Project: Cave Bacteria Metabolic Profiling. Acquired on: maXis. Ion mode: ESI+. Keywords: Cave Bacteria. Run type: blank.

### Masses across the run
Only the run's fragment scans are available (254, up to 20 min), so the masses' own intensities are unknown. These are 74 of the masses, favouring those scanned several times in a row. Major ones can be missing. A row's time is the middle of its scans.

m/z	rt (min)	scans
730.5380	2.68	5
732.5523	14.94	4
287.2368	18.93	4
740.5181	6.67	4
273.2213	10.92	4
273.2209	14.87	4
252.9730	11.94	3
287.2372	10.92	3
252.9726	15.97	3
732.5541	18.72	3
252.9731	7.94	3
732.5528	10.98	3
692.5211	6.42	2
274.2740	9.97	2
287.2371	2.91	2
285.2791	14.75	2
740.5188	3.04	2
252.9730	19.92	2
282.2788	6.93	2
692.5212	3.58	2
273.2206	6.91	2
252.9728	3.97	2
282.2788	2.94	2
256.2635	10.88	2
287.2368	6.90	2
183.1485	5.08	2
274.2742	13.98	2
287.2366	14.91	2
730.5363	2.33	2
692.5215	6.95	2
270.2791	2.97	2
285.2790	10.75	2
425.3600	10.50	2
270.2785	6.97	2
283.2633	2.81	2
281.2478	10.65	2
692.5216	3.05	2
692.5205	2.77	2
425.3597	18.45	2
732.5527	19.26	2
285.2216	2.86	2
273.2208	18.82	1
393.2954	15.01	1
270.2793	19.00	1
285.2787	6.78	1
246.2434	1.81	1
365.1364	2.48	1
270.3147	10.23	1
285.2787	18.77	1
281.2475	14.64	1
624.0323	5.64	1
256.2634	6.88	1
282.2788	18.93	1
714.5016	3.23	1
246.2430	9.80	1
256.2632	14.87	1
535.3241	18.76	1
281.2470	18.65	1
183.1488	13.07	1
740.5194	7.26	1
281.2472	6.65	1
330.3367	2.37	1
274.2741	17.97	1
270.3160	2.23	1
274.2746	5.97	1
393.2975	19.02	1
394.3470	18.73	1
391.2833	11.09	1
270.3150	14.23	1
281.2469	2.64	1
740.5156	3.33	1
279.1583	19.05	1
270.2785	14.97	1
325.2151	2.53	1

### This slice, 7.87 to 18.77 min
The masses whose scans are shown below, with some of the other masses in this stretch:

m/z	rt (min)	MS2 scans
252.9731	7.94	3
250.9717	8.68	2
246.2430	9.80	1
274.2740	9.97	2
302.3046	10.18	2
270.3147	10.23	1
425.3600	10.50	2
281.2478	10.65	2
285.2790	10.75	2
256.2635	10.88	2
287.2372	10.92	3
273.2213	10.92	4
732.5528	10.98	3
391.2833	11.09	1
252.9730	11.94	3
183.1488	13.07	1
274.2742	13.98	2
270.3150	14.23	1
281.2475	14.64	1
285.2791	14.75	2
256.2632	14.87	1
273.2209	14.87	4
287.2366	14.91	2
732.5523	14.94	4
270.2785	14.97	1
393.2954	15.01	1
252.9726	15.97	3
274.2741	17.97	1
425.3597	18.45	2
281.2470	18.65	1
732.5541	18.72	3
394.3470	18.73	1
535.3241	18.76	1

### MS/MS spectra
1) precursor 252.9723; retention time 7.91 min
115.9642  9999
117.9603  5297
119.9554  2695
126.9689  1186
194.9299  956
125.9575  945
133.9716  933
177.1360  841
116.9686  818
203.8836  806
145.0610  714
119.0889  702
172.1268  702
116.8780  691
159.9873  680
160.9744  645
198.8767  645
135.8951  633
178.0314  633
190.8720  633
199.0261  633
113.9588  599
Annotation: Likely inorganic or metal-containing ion. A better scan would help confirm this. Confidence 0.76.

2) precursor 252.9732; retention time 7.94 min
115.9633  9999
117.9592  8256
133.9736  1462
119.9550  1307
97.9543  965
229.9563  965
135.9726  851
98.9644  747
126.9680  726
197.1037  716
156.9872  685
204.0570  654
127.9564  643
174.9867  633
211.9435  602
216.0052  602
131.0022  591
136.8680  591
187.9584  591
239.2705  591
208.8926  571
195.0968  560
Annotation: Likely inorganic or metal-containing ion. A better scan would help confirm this. Confidence 0.77.

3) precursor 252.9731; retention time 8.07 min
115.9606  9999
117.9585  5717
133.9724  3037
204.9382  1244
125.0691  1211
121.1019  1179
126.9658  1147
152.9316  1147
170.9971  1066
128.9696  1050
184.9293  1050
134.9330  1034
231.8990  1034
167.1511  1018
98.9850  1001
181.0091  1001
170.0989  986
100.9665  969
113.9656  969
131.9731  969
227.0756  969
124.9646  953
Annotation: Likely inorganic or metal-containing ion. A better scan would help confirm this. Confidence 0.75.

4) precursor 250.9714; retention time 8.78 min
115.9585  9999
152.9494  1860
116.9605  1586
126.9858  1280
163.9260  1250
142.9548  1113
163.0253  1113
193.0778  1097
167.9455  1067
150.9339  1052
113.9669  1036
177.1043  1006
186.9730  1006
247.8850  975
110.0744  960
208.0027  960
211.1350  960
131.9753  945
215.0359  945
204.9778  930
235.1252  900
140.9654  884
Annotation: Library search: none. Formula candidates: C7H8ClN2O2S2+ 0.17.

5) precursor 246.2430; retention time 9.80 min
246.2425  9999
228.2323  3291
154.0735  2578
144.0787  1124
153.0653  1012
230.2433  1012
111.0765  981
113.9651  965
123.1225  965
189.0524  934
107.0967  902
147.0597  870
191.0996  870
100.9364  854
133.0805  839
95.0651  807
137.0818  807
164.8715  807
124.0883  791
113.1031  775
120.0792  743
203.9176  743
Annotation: Ion formula probably C14H32NO2+.

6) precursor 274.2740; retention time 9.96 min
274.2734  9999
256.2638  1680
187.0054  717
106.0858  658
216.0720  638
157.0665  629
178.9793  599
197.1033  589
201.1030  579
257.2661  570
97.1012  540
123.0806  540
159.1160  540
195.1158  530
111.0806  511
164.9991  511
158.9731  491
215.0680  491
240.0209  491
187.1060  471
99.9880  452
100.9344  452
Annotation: Ion formula probably C16H36NO2+.

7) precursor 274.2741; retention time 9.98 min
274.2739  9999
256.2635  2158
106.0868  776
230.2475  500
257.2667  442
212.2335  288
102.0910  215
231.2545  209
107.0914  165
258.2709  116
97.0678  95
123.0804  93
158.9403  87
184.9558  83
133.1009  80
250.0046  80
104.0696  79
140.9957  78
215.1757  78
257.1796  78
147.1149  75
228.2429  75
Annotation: C16H36NO2+; most likely C16H35NO2 as [M+H]+. No structure assigned. Confidence 0.85.
Ranked candidates:
6% Lauryldiethanolamine, CCCCCCCCCCCCN(CCO)CCO as [M+H]+
4% Palmitic acid, CCCCCCCCCCCCCCCC(=O)O as [M+NH4]+
90% none of these
Assigned peaks:
m/z 274.2739 precursor
m/z 256.2635 C16H34NO+
m/z 230.2475 C14H32NO+
m/z 106.0868 C4H12NO2+
m/z 102.0910 C5H12NO+

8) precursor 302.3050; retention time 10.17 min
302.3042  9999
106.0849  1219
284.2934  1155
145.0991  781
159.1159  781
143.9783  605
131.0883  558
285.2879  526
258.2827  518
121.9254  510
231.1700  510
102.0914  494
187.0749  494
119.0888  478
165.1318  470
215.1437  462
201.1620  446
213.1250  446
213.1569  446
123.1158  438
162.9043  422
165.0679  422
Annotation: Ion formula probably C18H40NO2+.

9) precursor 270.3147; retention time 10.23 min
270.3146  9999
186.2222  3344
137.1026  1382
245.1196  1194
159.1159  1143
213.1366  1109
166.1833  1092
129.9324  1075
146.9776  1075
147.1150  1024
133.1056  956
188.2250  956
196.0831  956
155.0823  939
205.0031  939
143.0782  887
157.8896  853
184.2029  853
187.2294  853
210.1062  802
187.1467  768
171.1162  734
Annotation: Ion formula probably C18H40N+.

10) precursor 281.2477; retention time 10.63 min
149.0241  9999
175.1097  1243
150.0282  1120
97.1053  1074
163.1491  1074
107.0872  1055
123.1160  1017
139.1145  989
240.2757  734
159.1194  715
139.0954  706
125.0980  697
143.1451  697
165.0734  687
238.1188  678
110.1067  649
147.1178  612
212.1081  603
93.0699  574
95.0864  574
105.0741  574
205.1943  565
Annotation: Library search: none. No formula scored well. Fragments with one fitting formula: 163.1491 C12H19+, 143.1451 C9H19O+, 125.0980 C8H13O+, 107.0872 C8H11+, 95.0864 C7H11+.

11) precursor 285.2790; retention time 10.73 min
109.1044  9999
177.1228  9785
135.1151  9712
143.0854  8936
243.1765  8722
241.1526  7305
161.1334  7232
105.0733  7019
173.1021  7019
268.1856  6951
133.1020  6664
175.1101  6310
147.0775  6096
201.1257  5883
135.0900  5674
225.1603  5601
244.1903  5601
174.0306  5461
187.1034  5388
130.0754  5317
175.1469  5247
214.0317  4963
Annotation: Ion formula probably C18H37O2+. A better scan would help confirm this. Much of the strong signal is not assigned to this ion.

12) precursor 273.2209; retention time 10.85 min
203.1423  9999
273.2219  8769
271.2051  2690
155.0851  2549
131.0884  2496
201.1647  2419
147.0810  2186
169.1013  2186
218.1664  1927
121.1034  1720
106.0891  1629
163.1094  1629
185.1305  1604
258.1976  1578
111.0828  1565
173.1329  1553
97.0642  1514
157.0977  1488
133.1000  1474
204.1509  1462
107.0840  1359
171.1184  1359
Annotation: Ion formula probably C19H29O+. Confidence 0.54.
Ranked candidates for C19H28O [M+H]+:
4% CC(=O)c1cc2c(cc1C(C)C)C(C)(C)CCC2(C)C
4% CCC(=O)c1cc2c(cc1CC)C(C)(C)CCC2(C)C
3% CCc1cc2c(cc1C(C)=O)C(C)(C)CC(C)C2(C)C
89% none of these
Assigned peaks:
m/z 273.2219 precursor
m/z 203.1423 C14H19O+
m/z 201.1647 C15H21+
m/z 185.1305 C14H17+
m/z 173.1329 C13H17+
m/z 171.1184 C13H15+
m/z 147.0810 C10H11O+
m/z 133.1000 C10H13+
m/z 107.0840 C8H11+
m/z 97.0642 C6H9O+

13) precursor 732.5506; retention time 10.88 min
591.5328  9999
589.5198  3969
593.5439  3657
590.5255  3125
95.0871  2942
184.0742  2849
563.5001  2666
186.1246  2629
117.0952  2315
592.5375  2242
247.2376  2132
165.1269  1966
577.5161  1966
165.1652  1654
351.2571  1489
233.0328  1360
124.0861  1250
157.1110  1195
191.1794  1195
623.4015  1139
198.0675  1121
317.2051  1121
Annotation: Ion formula probably C40H79NO8P+. Confidence 0.74. Class: Glycerophospholipids.
Assigned peaks:
m/z 591.5328 C38H71O4+
m/z 590.5255 C34H73NO4P+
m/z 589.5198 C38H69O4+
m/z 191.1794 C14H23+
m/z 165.1652 C12H21+
m/z 165.1269 C11H17O+
m/z 95.0871 C7H11+

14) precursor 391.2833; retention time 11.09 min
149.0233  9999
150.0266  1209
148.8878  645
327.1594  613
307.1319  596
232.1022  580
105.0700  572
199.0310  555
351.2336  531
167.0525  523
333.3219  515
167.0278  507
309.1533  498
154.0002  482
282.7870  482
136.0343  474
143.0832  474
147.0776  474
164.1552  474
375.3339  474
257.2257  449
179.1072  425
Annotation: Ion formula C24H39O4+; adduct and structure open. Confidence 0.95.
Assigned peaks:
m/z 257.2257 C19H29+
m/z 179.1072 C11H15O2+
m/z 149.0233 C8H5O3+
m/z 105.0700 C8H9+

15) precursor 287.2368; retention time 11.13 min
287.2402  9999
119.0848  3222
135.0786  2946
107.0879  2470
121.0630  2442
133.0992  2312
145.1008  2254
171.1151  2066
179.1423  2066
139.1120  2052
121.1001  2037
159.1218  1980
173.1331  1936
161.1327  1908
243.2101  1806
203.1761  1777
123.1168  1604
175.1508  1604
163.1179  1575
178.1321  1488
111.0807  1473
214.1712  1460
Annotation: Ion formula C20H31O+; adduct and structure open. Confidence 0.99.
Assigned peaks:
m/z 287.2402 precursor
m/z 243.2101 C18H27+
m/z 179.1423 C12H19O+
m/z 173.1331 C13H17+
m/z 171.1151 C13H15+
m/z 161.1327 C12H17+
m/z 145.1008 C11H13+
m/z 139.1120 C9H15O+
m/z 123.1168 C9H15+
m/z 121.1001 C9H13+
m/z 121.0630 C8H9O+
m/z 119.0848 C9H11+
m/z 111.0807 C7H11O+

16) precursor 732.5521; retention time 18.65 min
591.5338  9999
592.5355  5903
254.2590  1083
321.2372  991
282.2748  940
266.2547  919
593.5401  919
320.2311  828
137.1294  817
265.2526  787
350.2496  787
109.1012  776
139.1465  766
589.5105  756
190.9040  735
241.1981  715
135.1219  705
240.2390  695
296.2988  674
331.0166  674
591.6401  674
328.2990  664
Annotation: Level 3: PE 35:1 | C40H78NO8P | [M+H]+. Sum composition; the individual chains are not resolved.
Assigned peaks:
m/z 591.5338 C38H71O4+
m/z 328.2990 C23H38N+
m/z 265.2526 C18H33O+
m/z 241.1981 C18H25+
m/z 139.1465 C10H19+
m/z 109.1012 C8H13+

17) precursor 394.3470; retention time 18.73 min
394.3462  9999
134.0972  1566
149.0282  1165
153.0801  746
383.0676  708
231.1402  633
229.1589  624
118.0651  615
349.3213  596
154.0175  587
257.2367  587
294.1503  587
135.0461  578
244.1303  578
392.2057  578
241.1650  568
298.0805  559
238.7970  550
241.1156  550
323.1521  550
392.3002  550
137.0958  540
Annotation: Ion formula probably C28H44N+. A better scan would help confirm this.

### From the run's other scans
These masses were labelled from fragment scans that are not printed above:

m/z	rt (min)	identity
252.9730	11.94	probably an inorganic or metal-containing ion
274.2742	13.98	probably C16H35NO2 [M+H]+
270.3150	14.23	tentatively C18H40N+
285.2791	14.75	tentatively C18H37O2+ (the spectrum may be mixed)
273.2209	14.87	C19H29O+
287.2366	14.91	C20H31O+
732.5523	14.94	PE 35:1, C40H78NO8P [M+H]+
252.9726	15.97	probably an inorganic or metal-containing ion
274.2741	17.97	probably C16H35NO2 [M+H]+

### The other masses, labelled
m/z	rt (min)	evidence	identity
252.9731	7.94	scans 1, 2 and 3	probably an inorganic or metal-containing ion
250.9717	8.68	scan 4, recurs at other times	unlabelled (perhaps background, or a peak's tail)
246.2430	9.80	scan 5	tentatively C14H32NO2+
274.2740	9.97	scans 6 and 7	probably C16H35NO2 [M+H]+
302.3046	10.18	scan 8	tentatively C18H40NO2+
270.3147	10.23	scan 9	tentatively C18H40N+
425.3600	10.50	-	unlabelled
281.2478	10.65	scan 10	unlabelled
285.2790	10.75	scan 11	tentatively C18H37O2+ (the spectrum may be mixed)
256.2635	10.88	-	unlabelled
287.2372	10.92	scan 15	C20H31O+
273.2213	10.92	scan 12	tentatively C19H29O+
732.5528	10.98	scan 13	tentatively C40H79NO8P+
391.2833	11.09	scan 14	C24H39O4+
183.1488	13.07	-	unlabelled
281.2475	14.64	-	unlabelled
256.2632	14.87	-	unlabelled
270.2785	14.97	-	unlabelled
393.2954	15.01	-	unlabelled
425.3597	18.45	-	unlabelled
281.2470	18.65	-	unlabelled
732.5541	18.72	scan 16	PE 35:1, C40H78NO8P [M+H]+
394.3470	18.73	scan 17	tentatively C28H44N+
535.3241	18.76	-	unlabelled